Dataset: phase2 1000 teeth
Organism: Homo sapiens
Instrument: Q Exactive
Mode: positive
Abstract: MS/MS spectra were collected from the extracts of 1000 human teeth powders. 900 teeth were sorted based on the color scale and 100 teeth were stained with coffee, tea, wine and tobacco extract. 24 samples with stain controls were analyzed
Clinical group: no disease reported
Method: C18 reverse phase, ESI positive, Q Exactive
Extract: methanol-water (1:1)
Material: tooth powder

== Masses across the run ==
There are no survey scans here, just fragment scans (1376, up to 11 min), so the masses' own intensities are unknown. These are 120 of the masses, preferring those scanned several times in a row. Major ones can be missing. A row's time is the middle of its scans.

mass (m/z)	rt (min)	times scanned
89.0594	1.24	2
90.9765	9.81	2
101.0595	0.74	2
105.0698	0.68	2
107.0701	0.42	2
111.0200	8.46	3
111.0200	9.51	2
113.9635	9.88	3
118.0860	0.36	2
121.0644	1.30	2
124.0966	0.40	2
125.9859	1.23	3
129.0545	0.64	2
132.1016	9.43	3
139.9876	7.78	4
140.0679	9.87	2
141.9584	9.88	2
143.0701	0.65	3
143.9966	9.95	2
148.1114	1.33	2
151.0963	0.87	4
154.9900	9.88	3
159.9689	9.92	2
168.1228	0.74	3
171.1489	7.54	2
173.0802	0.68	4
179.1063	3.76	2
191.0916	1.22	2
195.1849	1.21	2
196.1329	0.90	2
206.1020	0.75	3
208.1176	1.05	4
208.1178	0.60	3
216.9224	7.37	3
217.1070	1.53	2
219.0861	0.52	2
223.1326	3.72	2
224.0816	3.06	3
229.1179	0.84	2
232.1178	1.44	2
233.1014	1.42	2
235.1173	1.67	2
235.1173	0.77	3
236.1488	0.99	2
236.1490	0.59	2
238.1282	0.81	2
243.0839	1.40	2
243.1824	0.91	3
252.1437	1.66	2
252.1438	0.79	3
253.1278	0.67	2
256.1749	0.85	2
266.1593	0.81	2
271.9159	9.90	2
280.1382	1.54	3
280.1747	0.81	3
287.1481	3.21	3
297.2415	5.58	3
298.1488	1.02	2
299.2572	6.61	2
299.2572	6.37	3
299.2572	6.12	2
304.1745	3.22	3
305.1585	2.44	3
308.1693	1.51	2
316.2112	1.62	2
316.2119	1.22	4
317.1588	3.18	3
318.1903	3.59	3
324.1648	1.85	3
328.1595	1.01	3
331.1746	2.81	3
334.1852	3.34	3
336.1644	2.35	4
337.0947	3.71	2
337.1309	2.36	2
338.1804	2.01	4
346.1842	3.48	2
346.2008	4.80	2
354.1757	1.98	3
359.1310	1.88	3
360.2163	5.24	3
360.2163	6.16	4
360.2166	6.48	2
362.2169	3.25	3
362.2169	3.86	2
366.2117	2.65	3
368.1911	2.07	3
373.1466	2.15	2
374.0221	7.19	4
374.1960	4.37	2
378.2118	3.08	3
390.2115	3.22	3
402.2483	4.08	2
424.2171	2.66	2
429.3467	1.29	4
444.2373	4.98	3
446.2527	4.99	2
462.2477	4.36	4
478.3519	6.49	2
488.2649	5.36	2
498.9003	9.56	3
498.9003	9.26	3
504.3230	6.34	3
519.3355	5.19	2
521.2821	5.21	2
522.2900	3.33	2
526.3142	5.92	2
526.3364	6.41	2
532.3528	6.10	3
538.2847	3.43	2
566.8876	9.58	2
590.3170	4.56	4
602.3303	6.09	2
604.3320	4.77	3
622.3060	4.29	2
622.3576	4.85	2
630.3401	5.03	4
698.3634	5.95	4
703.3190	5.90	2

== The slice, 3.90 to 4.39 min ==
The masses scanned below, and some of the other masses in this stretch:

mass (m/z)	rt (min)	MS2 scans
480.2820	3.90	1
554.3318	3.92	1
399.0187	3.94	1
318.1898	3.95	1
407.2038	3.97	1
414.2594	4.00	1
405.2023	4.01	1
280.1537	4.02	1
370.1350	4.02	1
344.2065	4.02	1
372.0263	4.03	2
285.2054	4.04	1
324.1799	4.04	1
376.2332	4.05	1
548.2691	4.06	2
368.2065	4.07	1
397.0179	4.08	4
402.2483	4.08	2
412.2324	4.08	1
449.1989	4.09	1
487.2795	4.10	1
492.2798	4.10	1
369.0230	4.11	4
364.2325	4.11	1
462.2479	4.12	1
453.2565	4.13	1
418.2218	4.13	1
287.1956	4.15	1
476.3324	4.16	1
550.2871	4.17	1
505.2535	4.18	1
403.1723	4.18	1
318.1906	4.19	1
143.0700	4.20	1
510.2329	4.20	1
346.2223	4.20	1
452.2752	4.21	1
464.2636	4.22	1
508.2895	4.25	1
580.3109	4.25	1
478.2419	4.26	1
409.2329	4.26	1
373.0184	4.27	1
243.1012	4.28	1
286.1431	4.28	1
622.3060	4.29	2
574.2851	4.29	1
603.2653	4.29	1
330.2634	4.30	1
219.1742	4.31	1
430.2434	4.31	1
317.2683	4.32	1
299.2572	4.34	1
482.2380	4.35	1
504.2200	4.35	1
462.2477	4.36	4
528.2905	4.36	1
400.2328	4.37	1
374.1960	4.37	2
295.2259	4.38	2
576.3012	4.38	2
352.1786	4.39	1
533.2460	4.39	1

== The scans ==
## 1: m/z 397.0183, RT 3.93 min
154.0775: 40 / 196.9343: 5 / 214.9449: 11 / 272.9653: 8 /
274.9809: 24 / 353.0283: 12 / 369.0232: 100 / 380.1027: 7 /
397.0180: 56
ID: Losses from the precursor: CO to 369.0232, CO2 to 353.0283. Formula candidates: C16H15BrFN2O4+ 0.08.

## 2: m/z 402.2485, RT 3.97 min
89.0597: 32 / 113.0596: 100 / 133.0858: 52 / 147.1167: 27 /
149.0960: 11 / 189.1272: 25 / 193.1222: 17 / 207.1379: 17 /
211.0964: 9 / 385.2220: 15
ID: Best ion formula, uncertain: C20H36NO7+. This scan alone may not settle the call.
Peak formulas, by exact mass: 385.2220 C20H33O7+; 211.0964 C11H15O4+; 207.1379 C13H19O2+; 193.1222 C12H17O2+; 189.1272 C13H17O+; 149.0960 C10H13O+; 147.1167 C11H15+; 133.0858 C6H13O3+; 113.0596 C6H9O2+; 89.0597 C4H9O2+

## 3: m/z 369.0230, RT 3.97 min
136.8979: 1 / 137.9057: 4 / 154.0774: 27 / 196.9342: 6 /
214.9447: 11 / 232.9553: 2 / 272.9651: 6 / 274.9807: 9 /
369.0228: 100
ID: Reads as inorganic or metal-containing ion.

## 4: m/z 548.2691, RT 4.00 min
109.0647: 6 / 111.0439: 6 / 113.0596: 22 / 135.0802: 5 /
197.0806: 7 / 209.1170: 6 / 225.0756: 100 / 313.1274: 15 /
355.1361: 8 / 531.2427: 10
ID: Best ion formula, uncertain: C25H42NO12+.
Peak formulas, by exact mass: 531.2427 C25H39O12+; 313.1274 C15H21O7+; 225.0756 C11H13O5+; 209.1170 C12H17O3+; 197.0806 C10H13O4+; 135.0802 C9H11O+; 113.0596 C6H9O2+; 111.0439 C6H7O2+; 109.0647 C7H9O+

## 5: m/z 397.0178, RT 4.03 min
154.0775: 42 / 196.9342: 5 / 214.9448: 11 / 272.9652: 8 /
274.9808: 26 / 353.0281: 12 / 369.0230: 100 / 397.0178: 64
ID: Losses from the precursor: CO to 369.0230, CO2 to 353.0281. Formula candidates: C19H14BrN2O3+ 0.14.

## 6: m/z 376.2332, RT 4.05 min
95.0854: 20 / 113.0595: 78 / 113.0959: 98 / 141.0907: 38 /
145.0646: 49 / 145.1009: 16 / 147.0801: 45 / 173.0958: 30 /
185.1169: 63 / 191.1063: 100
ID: Likely formula C18H30O7 ([M+NH4]+, ion C18H34NO7+). This scan alone may not settle the call.
Peak formulas, by exact mass: 191.1063 C12H15O2+; 185.1169 C10H17O3+; 173.0958 C12H13O+; 147.0801 C10H11O+; 145.1009 C11H13+; 145.0646 C10H9O+; 141.0907 C8H13O2+; 113.0959 C7H13O+; 113.0595 C6H9O2+; 95.0854 C7H11+

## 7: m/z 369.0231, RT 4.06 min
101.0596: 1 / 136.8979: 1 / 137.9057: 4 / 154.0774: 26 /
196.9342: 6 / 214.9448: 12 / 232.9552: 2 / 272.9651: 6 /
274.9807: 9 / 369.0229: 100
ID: Reads as inorganic or metal-containing ion.

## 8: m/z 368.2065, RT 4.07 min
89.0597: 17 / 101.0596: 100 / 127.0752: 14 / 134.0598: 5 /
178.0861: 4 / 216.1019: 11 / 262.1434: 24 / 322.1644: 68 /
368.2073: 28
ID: Best ion formula, uncertain: C19H30NO6+.
Peak formulas, by exact mass: 368.2073 C19H30NO6+ (precursor); 322.1644 C17H24NO5+; 262.1434 C15H20NO3+; 178.0861 C10H12NO2+; 134.0598 C8H8NO+; 127.0752 C7H11O2+; 101.0596 C5H9O2+; 89.0597 C4H9O2+

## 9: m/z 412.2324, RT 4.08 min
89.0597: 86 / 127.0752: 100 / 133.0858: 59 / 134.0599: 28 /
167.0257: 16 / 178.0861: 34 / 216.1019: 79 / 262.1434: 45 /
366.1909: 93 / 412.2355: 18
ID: Likely formula C21H33NO7 ([M+H]+, ion C21H34NO7+).
Peak formulas, by exact mass: 412.2355 C21H34NO7+ (precursor); 366.1909 C19H28NO6+; 262.1434 C15H20NO3+; 216.1019 C13H14NO2+; 178.0861 C10H12NO2+; 134.0599 C8H8NO+; 133.0858 C6H13O3+; 127.0752 C7H11O2+; 89.0597 C4H9O2+

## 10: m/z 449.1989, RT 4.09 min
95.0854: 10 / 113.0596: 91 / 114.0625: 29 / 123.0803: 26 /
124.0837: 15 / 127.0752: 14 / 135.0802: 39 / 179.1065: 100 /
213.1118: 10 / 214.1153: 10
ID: Fragments with one fitting formula: 135.0802 C9H11O+, 127.0752 C7H11O2+, 123.0803 C8H11O+, 113.0596 C6H9O2+, 95.0854 C7H11+.

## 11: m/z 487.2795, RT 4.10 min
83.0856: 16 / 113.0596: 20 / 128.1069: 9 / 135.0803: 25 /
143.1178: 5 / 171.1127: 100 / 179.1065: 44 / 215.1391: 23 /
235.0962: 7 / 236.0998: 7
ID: Formula candidates: C27H39N2O6+ 0.61. Assuming C27H39N2O6+: fragments: 235.0962 C13H15O4+, 215.1391 C10H19N2O3+, 179.1065 C11H15O2+, 171.1127 C8H15N2O2+, 143.1178 C7H15N2O+, 135.0803 C9H11O+, 128.1069 C7H14NO+, 113.0596 C6H9O2+, 83.0856 C6H11+.

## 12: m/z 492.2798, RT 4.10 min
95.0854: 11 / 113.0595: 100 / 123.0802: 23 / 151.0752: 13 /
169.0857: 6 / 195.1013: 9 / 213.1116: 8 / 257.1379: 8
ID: Formula candidates: C23H42NO10+ 0.87. The first would be C23H38O10 as [M+NH4]+. Assuming C23H42NO10+: assigned product ions: 257.1379 C13H21O5+, 213.1116 C11H17O4+, 195.1013 C11H15O3+, 169.0857 C9H13O3+, 151.0752 C9H11O2+, 123.0802 C8H11O+, 113.0595 C6H9O2+, 95.0854 C7H11+.

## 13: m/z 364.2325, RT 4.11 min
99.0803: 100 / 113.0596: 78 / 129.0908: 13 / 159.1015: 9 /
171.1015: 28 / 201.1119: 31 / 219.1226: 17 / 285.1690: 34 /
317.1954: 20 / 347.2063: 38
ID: Best ion formula, uncertain: C17H34NO7+.
Peak formulas, by exact mass: 347.2063 C17H31O7+; 317.1954 C16H29O6+; 285.1690 C15H25O5+; 219.1226 C10H19O5+; 201.1119 C10H17O4+; 171.1015 C9H15O3+; 159.1015 C8H15O3+; 129.0908 C7H13O2+; 113.0596 C6H9O2+; 99.0803 C6H11O+

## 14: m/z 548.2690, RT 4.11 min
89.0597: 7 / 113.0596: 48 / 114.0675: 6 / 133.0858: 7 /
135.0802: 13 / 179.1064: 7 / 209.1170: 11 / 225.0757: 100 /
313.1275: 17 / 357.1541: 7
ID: Best ion formula, uncertain: C25H42NO12+.
Peak formulas, by exact mass: 357.1541 C17H25O8+; 313.1275 C15H21O7+; 225.0757 C11H13O5+; 209.1170 C12H17O3+; 179.1064 C11H15O2+; 135.0802 C9H11O+; 133.0858 C6H13O3+; 113.0596 C6H9O2+; 89.0597 C4H9O2+

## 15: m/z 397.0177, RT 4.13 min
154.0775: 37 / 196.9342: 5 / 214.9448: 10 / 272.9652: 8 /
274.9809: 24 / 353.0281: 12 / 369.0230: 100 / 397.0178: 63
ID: Losses from the precursor: CO to 369.0230, CO2 to 353.0281. Formula candidates: C19H14BrN2O3+ 0.32.

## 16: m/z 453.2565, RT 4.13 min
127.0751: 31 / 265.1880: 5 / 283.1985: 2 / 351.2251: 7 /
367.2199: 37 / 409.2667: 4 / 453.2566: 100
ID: Best ion formula, uncertain: C23H37N2O7+. This ion alone may not settle the call.
Peak formulas, by exact mass: 453.2566 C23H37N2O7+ (precursor); 127.0751 C7H11O2+

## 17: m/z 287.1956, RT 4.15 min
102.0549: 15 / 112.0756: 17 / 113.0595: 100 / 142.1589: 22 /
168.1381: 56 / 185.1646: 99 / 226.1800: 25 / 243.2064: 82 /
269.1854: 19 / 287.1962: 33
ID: Likely formula C14H26N2O4 ([M+H]+, ion C14H27N2O4+).
Peak formulas, by exact mass: 287.1962 C14H27N2O4+ (precursor); 269.1854 C14H25N2O3+; 243.2064 C13H27N2O2+; 226.1800 C13H24NO2+; 185.1646 C10H21N2O+; 168.1381 C10H18NO+; 142.1589 C9H20N+; 113.0595 C6H9O2+; 112.0756 C6H10NO+; 102.0549 C4H8NO2+

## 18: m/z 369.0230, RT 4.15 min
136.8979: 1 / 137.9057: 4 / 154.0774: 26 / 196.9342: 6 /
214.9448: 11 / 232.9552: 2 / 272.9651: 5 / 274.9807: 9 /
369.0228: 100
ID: Reads as inorganic or metal-containing ion.

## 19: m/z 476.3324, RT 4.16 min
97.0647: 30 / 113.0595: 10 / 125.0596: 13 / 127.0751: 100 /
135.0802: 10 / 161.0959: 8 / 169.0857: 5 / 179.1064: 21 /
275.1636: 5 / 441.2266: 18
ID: Fragments with one fitting formula: 135.0802 C9H11O+, 127.0751 C7H11O2+, 125.0596 C7H9O2+, 113.0595 C6H9O2+, 97.0647 C6H9O+. Formula candidates: C23H46N3O7+ 0.21.

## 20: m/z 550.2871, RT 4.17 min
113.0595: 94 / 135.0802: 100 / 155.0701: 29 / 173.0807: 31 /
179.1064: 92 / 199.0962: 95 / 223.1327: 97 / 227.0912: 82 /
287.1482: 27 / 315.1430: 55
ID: Best ion formula, uncertain: C25H44NO12+. This scan alone may not settle the call.
Peak formulas, by exact mass: 315.1430 C15H23O7+; 287.1482 C14H23O6+; 227.0912 C11H15O5+; 223.1327 C13H19O3+; 199.0962 C10H15O4+; 179.1064 C11H15O2+; 173.0807 C8H13O4+; 155.0701 C8H11O3+; 135.0802 C9H11O+; 113.0595 C6H9O2+

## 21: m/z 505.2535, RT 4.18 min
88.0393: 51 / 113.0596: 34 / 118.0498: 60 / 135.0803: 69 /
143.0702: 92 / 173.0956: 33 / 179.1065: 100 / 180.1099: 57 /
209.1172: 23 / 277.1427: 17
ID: Fragments with one fitting formula: 143.0702 C7H11O3+, 135.0803 C9H11O+, 118.0498 C4H8NO3+, 113.0596 C6H9O2+, 88.0393 C3H6NO2+. Formula candidates: C26H37N2O8+ 0.46.

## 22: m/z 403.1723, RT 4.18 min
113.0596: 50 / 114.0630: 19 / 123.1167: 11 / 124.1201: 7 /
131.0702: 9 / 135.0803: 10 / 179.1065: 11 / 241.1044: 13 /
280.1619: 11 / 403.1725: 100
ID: Best ion formula, uncertain: C20H28NaO7+.
Peak formulas, by exact mass: 403.1725 C20H28NaO7+ (precursor); 241.1044 C10H18NaO5+; 179.1065 C11H15O2+; 135.0803 C9H11O+; 131.0702 C6H11O3+; 123.1167 C9H15+; 113.0596 C6H9O2+

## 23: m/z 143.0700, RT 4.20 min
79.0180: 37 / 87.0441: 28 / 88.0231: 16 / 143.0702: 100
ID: Likely formula C7H10O3 ([M+H]+, ion C7H11O3+).
Ranked candidates for C7H10O3 [M+H]+: 0.25 Glycidyl methacrylate, C=C(C)C(=O)OCC1CO1; 0.13 C#CCOC(=O)CC(C)O (in silico); 0.62 something else
Peak formulas, by exact mass: 143.0702 C7H11O3+ (precursor); 87.0441 C4H7O2+; 79.0180 C5H3O+

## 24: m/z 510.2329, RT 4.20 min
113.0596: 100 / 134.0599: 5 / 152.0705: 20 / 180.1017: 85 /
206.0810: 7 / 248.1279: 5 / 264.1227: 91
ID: Best ion formula, uncertain: C25H36NO10+.
Peak formulas, by exact mass: 264.1227 C14H18NO4+; 248.1279 C14H18NO3+; 206.0810 C11H12NO3+; 180.1017 C10H14NO2+; 152.0705 C8H10NO2+; 134.0599 C8H8NO+; 113.0596 C6H9O2+

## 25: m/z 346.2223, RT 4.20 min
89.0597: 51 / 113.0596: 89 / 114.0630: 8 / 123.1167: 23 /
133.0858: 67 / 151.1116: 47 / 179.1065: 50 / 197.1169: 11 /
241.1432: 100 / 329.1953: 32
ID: Likely formula C17H28O6 ([M+NH4]+, ion C17H32NO6+).
Peak formulas, by exact mass: 329.1953 C17H29O6+; 241.1432 C13H21O4+; 197.1169 C11H17O3+; 179.1065 C11H15O2+; 151.1116 C10H15O+; 133.0858 C6H13O3+; 123.1167 C9H15+; 113.0596 C6H9O2+; 89.0597 C4H9O2+

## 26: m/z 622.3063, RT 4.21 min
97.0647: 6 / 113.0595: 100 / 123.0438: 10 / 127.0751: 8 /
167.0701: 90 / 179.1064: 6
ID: Formula candidates: C28H48NO14+ 0.66. The first would be C28H44O14 as [M+NH4]+. Assuming C28H48NO14+: assigned ions: 179.1064 C11H15O2+, 167.0701 C9H11O3+, 127.0751 C7H11O2+, 123.0438 C7H7O2+, 113.0595 C6H9O2+, 97.0647 C6H9O+.

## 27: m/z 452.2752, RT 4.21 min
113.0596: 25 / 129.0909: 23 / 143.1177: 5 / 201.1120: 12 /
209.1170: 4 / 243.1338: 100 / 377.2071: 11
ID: Formula candidates: C23H38N3O6+ 0.67. The first would be C23H37N3O6 as [M+H]+. Assuming C23H38N3O6+: fragment formulas: 377.2071 C20H29N2O5+, 243.1338 C11H19N2O4+, 209.1170 C12H17O3+, 201.1120 C10H17O4+, 143.1177 C7H15N2O+, 129.0909 C7H13O2+, 113.0596 C6H9O2+.

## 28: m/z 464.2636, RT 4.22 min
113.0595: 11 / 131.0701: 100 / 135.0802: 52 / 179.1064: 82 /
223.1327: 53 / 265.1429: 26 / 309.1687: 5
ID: Likely formula C25H34O7 ([M+NH4]+, ion C25H38NO7+). Class: Benzene and substituted derivatives.
Peak formulas, by exact mass: 309.1687 C17H25O5+; 265.1429 C15H21O4+; 223.1327 C13H19O3+; 179.1064 C11H15O2+; 135.0802 C9H11O+; 131.0701 C6H11O3+; 113.0595 C6H9O2+

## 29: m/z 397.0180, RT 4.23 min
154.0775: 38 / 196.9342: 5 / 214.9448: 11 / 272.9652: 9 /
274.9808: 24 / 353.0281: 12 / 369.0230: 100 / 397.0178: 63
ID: Losses from the precursor: CO to 369.0230, CO2 to 353.0281. Formula candidates: C16H15BrFN2O4+ 0.09.

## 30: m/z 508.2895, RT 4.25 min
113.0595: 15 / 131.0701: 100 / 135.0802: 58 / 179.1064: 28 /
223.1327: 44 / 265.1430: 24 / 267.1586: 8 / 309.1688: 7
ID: Likely formula C27H38O8 ([M+NH4]+, ion C27H42NO8+).
Peak formulas, by exact mass: 309.1688 C17H25O5+; 267.1586 C15H23O4+; 265.1430 C15H21O4+; 223.1327 C13H19O3+; 179.1064 C11H15O2+; 135.0802 C9H11O+; 131.0701 C6H11O3+; 113.0595 C6H9O2+

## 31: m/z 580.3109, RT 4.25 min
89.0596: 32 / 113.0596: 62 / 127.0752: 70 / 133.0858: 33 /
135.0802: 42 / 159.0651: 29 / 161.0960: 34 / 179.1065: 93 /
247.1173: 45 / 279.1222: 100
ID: Formula candidates: C30H46NO10+ 0.83. Assuming C30H46NO10+: assigned product ions: 279.1222 C15H19O5+, 247.1173 C11H19O6+, 179.1065 C11H15O2+, 161.0960 C11H13O+, 159.0651 C7H11O4+, 135.0802 C9H11O+, 133.0858 C6H13O3+, 127.0752 C7H11O2+, 113.0596 C6H9O2+, 89.0596 C4H9O2+.

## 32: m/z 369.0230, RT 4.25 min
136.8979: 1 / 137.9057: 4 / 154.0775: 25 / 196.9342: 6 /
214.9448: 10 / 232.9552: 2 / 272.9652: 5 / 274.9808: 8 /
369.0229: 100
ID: Reads as inorganic or metal-containing ion.

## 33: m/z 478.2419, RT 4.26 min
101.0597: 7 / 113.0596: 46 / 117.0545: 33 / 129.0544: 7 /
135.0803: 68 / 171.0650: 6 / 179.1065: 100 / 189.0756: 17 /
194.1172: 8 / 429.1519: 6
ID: Best ion formula, uncertain: C25H36NO8+. This ion alone may not settle the call.
Peak formulas, by exact mass: 194.1172 C11H16NO2+; 189.0756 C8H13O5+; 179.1065 C11H15O2+; 171.0650 C8H11O4+; 135.0803 C9H11O+; 129.0544 C6H9O3+; 117.0545 C5H9O3+; 113.0596 C6H9O2+; 101.0597 C5H9O2+

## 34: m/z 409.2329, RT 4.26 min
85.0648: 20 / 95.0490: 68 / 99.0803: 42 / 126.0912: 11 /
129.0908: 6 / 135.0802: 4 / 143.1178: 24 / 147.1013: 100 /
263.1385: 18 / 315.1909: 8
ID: Likely formula C21H32N2O6 ([M+H]+, ion C21H33N2O6+). This scan alone may not settle the call.
Peak formulas, by exact mass: 315.1909 C15H27N2O5+; 263.1385 C14H19N2O3+; 147.1013 C7H15O3+; 143.1178 C7H15N2O+; 135.0802 C9H11O+; 129.0908 C7H13O2+; 126.0912 C7H12NO+; 99.0803 C6H11O+; 95.0490 C6H7O+; 85.0648 C5H9O+

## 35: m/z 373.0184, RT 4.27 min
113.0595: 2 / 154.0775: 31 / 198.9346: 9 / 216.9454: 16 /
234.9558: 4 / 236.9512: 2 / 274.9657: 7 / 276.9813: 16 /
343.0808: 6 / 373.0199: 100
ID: Reads as inorganic or metal-containing ion.

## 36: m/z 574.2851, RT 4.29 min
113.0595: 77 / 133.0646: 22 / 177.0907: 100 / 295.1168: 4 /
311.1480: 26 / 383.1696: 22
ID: Likely formula C27H40O12 ([M+NH4]+, ion C27H44NO12+). Class: Carboxylic acids and derivatives.
Peak formulas, by exact mass: 383.1696 C19H27O8+; 311.1480 C16H23O6+; 295.1168 C15H19O6+; 177.0907 C11H13O2+; 133.0646 C9H9O+; 113.0595 C6H9O2+

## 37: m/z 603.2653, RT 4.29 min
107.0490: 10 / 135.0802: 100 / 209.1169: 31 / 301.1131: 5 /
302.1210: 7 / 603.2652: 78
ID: Fragments with one fitting formula: 135.0802 C9H11O+, 107.0490 C7H7O+. Formula candidates: C28H43O14+ 0.32.

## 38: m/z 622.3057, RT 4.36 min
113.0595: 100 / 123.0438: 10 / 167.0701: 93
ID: Formula candidates: C28H48NO14+ 0.81. The first would be C28H44O14 as [M+NH4]+. Assuming C28H48NO14+: peaks explained: 167.0701 C9H11O3+, 123.0438 C7H7O2+, 113.0595 C6H9O2+.

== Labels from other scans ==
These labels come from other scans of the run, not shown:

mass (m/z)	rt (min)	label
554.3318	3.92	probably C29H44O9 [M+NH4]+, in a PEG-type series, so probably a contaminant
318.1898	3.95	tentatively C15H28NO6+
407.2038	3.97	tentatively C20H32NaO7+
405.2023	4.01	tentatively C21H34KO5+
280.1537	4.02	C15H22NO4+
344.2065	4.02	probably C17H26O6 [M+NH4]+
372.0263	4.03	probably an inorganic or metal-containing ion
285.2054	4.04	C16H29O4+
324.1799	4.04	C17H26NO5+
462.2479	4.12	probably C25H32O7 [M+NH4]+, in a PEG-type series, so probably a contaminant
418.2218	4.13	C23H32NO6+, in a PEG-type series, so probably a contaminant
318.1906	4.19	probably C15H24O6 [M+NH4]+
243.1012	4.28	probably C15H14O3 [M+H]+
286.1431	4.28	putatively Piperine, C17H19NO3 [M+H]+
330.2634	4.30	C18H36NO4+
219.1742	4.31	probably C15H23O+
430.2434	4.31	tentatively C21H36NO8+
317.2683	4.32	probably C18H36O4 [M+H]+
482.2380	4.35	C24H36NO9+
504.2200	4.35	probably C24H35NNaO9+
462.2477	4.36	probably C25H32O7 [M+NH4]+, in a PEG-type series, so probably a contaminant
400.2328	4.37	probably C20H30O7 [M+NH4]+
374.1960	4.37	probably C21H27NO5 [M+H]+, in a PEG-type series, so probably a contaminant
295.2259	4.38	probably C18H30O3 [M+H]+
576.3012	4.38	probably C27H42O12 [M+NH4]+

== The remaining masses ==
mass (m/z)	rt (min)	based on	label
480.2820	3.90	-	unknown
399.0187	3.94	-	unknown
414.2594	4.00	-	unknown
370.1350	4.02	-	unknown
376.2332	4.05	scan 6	probably C18H30O7 [M+NH4]+
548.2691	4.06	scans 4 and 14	tentatively C25H42NO12+
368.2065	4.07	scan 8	tentatively C19H30NO6+
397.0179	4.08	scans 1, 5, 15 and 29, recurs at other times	unknown (perhaps background, or a peak's tail)
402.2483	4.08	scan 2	tentatively C20H36NO7+
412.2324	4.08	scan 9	probably C21H33NO7 [M+H]+
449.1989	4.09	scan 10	unknown
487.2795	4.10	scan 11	unknown
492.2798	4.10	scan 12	unknown
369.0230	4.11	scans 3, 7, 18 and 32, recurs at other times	probably an inorganic or metal-containing ion (perhaps background, or a peak's tail)
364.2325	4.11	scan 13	tentatively C17H34NO7+
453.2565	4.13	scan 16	tentatively C23H37N2O7+
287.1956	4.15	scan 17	probably C14H26N2O4 [M+H]+
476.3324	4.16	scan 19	unknown
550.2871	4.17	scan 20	tentatively C25H44NO12+
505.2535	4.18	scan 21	unknown
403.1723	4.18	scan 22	tentatively C20H28NaO7+
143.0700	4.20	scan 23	probably C7H10O3 [M+H]+
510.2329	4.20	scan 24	tentatively C25H36NO10+
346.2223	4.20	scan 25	probably C17H28O6 [M+NH4]+
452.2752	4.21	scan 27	unknown
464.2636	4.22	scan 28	probably C25H34O7 [M+NH4]+
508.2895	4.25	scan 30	probably C27H38O8 [M+NH4]+
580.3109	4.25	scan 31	unknown
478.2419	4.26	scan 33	tentatively C25H36NO8+
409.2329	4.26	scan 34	probably C21H32N2O6 [M+H]+
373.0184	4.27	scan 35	probably an inorganic or metal-containing ion
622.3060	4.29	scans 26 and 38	unknown
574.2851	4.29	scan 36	probably C27H40O12 [M+NH4]+
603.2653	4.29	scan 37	unknown
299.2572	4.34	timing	probably [M+H-H2O]+ of the molecule that gives 317.2683 (C18H36O4)
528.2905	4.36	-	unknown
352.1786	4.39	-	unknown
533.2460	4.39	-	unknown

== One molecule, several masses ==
- At 4.32 min, 2 masses probably come from one molecule, C18H36O4: 317.2683 [M+H]+ and 299.2572 [M+H-H2O]+.